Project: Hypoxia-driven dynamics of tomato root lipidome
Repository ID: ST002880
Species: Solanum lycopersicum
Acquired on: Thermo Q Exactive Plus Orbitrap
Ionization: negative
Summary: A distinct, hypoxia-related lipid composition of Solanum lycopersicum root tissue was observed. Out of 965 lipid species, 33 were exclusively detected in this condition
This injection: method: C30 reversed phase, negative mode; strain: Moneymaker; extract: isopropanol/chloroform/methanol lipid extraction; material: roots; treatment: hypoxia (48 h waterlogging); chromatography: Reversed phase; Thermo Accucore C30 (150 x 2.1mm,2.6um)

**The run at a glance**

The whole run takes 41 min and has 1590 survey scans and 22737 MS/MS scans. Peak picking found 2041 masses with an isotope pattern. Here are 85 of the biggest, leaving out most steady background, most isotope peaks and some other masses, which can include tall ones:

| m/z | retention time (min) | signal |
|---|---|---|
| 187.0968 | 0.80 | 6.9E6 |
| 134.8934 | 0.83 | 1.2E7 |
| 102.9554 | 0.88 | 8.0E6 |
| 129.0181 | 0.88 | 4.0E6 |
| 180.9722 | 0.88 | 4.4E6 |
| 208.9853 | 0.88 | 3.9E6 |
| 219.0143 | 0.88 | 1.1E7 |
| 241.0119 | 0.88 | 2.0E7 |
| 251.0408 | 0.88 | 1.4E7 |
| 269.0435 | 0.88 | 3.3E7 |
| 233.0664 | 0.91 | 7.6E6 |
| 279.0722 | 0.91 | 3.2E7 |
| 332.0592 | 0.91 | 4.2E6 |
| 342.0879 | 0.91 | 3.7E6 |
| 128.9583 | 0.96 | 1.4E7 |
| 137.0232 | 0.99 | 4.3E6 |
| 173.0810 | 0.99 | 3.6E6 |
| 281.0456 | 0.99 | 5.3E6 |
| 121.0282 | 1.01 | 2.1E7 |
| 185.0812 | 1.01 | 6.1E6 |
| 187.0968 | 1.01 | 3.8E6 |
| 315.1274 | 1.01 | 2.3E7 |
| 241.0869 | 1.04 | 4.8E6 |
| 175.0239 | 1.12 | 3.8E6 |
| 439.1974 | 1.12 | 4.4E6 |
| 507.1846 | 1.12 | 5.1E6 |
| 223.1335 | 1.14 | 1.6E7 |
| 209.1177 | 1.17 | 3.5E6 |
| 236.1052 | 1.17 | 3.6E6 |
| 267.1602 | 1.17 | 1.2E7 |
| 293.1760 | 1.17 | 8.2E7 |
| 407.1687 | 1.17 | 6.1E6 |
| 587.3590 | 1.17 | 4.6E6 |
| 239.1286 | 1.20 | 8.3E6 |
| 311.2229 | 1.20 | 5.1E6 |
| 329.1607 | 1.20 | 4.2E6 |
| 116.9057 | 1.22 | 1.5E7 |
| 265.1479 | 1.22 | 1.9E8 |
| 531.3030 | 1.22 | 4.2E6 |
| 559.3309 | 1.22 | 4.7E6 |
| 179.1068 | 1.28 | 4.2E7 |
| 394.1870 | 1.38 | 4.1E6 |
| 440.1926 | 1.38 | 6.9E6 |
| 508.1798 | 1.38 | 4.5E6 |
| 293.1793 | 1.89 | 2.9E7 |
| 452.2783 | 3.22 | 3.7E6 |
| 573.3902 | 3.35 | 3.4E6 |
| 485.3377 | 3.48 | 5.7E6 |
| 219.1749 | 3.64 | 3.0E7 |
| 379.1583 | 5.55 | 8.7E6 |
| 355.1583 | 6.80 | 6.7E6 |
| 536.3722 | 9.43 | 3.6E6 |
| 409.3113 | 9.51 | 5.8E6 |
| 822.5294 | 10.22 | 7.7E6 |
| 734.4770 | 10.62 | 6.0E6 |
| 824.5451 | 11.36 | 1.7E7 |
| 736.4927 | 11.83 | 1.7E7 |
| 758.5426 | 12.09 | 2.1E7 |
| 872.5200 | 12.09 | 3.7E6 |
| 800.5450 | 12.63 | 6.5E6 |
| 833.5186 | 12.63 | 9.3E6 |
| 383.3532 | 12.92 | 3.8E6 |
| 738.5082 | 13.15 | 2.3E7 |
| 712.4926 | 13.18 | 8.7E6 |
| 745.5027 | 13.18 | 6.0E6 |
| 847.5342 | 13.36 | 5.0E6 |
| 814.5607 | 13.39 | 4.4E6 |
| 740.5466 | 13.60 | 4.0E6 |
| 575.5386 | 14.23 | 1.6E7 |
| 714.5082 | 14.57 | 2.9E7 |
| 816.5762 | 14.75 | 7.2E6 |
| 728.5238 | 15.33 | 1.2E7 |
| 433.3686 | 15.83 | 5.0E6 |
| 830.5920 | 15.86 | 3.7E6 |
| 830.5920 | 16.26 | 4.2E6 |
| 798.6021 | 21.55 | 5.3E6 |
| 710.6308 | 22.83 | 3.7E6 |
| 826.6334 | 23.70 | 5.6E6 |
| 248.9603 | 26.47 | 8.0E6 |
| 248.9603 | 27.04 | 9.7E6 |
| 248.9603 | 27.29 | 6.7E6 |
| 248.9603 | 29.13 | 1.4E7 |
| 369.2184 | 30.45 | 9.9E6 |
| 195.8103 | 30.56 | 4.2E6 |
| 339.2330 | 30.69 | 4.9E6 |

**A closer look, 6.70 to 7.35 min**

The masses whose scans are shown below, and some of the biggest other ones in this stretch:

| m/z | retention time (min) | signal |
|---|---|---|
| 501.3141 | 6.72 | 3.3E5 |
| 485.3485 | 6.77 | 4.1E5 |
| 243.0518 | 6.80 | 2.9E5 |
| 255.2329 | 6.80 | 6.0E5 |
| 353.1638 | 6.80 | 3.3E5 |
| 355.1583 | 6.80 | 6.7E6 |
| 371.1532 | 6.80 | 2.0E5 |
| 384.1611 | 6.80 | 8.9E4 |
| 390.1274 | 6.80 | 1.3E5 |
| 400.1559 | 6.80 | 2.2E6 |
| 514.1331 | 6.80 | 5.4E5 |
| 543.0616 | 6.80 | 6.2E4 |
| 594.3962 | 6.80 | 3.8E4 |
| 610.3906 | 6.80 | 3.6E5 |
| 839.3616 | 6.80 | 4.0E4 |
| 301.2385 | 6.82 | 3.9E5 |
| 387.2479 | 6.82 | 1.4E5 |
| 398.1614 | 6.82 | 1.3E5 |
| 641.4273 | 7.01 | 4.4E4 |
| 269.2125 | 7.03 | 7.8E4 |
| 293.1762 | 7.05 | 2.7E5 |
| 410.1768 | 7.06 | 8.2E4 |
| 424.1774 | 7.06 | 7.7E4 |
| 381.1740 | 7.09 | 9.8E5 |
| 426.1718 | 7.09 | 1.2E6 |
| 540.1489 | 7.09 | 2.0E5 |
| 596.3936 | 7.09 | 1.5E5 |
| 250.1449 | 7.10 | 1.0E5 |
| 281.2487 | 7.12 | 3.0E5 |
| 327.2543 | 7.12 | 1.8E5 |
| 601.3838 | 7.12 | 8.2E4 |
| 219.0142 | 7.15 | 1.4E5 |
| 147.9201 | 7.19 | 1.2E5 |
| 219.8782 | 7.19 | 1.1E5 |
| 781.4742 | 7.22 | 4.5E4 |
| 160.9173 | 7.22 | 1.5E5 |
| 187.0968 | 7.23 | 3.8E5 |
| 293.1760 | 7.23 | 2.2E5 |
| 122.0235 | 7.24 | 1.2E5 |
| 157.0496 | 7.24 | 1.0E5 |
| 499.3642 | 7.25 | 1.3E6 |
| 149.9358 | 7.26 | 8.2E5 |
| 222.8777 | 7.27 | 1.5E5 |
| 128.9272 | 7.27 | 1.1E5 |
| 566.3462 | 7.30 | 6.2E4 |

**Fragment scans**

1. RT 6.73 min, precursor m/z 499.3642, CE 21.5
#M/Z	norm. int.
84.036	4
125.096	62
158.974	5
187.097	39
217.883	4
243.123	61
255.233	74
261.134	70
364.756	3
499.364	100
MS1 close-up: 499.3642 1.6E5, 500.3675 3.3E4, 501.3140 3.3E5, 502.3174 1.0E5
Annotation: Ion formula C28H51O7-; adduct and structure open. Estimated probability 1.00. Class: Glycerolipids.
Fragment ions:
  m/z 499.364 C28H51O7- precursor
  m/z 261.134 C12H21O6-
  m/z 255.233 C16H31O2-
  m/z 243.123 C12H19O5-
  m/z 187.097 C9H15O4-

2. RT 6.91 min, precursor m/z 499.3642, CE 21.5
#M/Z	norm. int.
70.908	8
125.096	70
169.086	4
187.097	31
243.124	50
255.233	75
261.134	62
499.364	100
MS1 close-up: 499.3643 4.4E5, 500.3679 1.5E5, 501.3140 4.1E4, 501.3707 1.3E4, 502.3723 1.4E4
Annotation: Ion formula C28H51O7-; adduct and structure open. Estimated probability 1.00. Class: Glycerolipids.
Fragment ions:
  m/z 499.364 C28H51O7- precursor
  m/z 261.134 C12H21O6-
  m/z 255.233 C16H31O2-
  m/z 243.124 C12H19O5-
  m/z 187.097 C9H15O4-

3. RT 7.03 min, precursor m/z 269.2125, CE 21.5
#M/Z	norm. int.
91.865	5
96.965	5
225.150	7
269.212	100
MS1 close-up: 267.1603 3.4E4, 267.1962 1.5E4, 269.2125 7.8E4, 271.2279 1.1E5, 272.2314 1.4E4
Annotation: Tentative composition C16H29O3-.

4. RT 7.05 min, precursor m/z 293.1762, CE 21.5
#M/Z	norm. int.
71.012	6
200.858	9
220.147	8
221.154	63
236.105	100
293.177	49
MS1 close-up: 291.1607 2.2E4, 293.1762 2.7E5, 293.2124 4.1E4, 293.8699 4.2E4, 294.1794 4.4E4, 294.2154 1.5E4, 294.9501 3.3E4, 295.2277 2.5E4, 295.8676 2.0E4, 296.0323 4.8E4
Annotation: Ion formula C17H25O4-; adduct and structure open. Estimated probability 1.00.
Fragment ions:
  m/z 293.177 C17H25O4- precursor
  m/z 236.105 C13H16O4-•
  m/z 221.154 C14H21O2- (C3H4O2 lost)

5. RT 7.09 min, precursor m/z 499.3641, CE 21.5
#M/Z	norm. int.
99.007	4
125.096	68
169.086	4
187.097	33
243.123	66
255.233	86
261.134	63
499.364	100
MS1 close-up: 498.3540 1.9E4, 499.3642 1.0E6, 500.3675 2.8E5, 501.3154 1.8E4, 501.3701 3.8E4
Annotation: Ion formula C28H51O7-; adduct and structure open. Estimated probability 1.00. Class: Glycerolipids.
Fragment ions:
  m/z 499.364 C28H51O7- precursor
  m/z 261.134 C12H21O6-
  m/z 255.233 C16H31O2-
  m/z 243.123 C12H19O5-
  m/z 187.097 C9H15O4-
  m/z 169.086 C9H13O3-

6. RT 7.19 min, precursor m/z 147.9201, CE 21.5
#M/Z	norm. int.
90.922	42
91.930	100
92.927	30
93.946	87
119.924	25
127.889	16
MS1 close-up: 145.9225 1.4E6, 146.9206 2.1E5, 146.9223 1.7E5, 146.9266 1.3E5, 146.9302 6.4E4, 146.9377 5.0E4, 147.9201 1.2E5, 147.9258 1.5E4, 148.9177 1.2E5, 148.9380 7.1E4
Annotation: Likely inorganic or metal-containing ion. Estimated probability 0.80.

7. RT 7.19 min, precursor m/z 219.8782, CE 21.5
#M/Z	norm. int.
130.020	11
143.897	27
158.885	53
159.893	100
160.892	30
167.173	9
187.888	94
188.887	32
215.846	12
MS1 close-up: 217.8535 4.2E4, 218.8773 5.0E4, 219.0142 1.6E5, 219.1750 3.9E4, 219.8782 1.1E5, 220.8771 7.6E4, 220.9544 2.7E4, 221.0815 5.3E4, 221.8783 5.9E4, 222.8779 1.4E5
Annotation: Likely inorganic or metal-containing ion. Estimated probability 0.80.

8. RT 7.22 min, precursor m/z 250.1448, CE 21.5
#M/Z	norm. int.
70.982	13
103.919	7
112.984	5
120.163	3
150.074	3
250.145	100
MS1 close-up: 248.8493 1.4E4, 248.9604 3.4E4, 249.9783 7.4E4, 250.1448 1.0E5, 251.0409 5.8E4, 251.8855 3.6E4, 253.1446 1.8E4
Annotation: Likely inorganic or metal-containing ion. A better scan would help confirm this. Estimated probability 0.78.

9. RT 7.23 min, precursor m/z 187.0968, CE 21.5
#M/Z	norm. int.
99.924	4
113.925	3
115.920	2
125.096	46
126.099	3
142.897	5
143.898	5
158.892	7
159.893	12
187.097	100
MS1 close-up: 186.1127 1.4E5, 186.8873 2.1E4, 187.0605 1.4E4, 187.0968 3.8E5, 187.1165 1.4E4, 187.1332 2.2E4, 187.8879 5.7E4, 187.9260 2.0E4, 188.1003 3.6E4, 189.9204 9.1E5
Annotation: Likely inorganic or metal-containing ion. A better scan would help confirm this. Estimated probability 0.78.

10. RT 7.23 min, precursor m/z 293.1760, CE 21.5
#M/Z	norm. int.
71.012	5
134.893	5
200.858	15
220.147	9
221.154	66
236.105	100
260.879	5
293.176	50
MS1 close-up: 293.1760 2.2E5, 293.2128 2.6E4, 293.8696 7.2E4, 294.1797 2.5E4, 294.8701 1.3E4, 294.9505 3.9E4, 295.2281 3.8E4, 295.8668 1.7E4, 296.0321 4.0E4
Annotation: Likely formula C17H26O4 ([M-H]-, ion C17H25O4-). Estimated probability 0.99.
Structure candidates for C17H26O4 [M-H]-, most likely first:
  CC(C)(C)C1=CC(O)(CCC(=O)O)C=C(C(C)(C)C)C1=O (0.37)
  CCOC(=O)C1=CC(O)(C(C)(C)C)C(=O)C(C(C)(C)C)=C1 (0.04)
  (3,5-ditert-butyl-4-hydroxyphenyl) 3-hydroxypropanoate, CC(C)(C)c1cc(OC(=O)CCO)cc(C(C)(C)C)c1O (0.04)
  none of these (0.55)
Fragment ions:
  m/z 293.176 C17H25O4- precursor
  m/z 236.105 C13H16O4-•
  m/z 221.154 C14H21O2- (C3H4O2 lost)

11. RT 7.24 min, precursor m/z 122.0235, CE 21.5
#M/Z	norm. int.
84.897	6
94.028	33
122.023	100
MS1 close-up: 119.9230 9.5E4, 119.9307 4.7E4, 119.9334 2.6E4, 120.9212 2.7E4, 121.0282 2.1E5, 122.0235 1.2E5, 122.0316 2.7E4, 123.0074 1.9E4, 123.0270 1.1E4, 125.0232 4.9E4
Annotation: Likely inorganic or metal-containing ion. A better scan would help confirm this. Estimated probability 0.78.

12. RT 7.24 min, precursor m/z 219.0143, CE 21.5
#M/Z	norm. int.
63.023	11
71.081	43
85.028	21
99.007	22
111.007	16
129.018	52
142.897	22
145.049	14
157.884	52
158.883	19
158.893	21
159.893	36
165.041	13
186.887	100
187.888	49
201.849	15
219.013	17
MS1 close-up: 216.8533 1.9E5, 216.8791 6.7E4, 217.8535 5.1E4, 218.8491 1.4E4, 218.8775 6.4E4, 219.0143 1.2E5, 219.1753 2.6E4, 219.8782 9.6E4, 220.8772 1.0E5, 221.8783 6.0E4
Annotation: Likely inorganic or metal-containing ion. Estimated probability 0.80.

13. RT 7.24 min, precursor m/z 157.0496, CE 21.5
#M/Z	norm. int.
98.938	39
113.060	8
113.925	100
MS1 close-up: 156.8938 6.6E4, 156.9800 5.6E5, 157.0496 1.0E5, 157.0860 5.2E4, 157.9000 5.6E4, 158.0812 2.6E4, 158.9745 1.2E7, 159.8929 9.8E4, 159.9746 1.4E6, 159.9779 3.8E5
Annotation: Likely inorganic or metal-containing ion. Estimated probability 0.80. The spectrum may be mixed.

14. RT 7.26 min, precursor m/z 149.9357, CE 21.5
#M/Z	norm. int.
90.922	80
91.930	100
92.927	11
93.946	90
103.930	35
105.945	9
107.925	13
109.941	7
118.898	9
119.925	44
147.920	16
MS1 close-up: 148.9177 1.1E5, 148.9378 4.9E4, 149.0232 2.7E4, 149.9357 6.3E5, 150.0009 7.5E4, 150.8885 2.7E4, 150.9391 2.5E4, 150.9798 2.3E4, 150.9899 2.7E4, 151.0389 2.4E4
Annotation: Likely inorganic or metal-containing ion. Estimated probability 0.80.

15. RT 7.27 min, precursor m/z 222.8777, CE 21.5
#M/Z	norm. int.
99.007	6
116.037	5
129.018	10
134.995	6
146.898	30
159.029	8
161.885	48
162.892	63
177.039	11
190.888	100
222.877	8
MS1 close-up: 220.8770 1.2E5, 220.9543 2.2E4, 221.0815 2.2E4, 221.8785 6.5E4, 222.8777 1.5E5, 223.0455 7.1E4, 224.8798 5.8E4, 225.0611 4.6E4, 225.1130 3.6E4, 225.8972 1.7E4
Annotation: Likely inorganic or metal-containing ion. Estimated probability 0.80.

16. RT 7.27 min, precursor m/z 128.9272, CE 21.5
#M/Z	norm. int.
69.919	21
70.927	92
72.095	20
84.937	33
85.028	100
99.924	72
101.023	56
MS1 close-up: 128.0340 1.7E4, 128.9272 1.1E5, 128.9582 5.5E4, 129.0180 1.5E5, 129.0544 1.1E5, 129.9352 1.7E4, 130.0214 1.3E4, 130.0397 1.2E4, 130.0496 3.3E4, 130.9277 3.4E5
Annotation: Likely inorganic or metal-containing ion. A better scan would help confirm this. Estimated probability 0.78. The spectrum may be mixed.

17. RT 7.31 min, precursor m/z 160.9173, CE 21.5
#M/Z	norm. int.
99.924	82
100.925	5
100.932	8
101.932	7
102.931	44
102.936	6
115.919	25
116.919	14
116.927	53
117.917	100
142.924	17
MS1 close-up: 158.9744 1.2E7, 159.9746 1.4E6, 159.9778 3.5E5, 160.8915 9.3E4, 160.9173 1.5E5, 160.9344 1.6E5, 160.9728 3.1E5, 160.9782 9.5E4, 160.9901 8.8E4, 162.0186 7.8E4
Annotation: Likely inorganic or metal-containing ion. Estimated probability 0.80. The spectrum may be mixed.

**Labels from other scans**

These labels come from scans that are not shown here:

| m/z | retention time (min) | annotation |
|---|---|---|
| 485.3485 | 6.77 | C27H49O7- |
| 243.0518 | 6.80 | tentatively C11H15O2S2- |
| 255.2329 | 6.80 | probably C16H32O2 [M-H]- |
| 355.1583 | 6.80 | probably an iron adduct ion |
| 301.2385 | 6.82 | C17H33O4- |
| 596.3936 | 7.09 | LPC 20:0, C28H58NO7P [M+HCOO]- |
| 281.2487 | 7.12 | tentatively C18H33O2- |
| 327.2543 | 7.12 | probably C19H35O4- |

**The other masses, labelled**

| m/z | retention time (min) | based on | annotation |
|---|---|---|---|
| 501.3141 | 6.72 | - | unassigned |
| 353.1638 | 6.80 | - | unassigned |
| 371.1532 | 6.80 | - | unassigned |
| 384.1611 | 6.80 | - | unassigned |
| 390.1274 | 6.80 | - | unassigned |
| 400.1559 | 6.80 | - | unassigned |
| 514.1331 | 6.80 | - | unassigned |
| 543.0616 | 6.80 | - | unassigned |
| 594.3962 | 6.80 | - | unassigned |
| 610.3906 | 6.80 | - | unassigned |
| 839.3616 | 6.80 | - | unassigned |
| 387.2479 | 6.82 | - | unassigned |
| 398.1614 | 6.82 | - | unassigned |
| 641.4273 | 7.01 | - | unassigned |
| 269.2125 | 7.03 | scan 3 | tentatively C16H29O3- |
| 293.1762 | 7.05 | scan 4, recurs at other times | C17H25O4- (perhaps background, or a peak's tail) |
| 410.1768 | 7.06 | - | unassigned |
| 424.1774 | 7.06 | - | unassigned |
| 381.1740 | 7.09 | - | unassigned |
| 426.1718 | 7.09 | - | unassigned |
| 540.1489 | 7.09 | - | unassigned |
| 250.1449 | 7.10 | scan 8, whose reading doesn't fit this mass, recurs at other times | unassigned (perhaps background, or a peak's tail) |
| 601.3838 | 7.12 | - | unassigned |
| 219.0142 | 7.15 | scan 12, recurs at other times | probably an inorganic or metal-containing ion (perhaps background, or a peak's tail) |
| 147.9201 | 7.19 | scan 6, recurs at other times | probably an inorganic or metal-containing ion (perhaps background, or a peak's tail) |
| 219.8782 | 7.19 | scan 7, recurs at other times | probably an inorganic or metal-containing ion (perhaps background, or a peak's tail) |
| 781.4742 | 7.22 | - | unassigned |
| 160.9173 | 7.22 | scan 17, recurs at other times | probably an inorganic or metal-containing ion (perhaps background, or a peak's tail) |
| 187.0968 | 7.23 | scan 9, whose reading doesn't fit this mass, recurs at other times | unassigned (perhaps background, or a peak's tail) |
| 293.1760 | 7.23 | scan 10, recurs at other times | probably C17H26O4 [M-H]- (perhaps background, or a peak's tail) |
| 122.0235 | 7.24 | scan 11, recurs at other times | probably an inorganic or metal-containing ion (perhaps background, or a peak's tail) |
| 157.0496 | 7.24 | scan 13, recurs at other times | probably an inorganic or metal-containing ion (perhaps background, or a peak's tail) |
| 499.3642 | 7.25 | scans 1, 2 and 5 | C28H51O7- |
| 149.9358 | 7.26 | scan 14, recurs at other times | probably an inorganic or metal-containing ion (perhaps background, or a peak's tail) |
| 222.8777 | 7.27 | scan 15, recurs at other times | probably an inorganic or metal-containing ion (perhaps background, or a peak's tail) |
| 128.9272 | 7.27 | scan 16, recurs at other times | probably an inorganic or metal-containing ion (perhaps background, or a peak's tail) |
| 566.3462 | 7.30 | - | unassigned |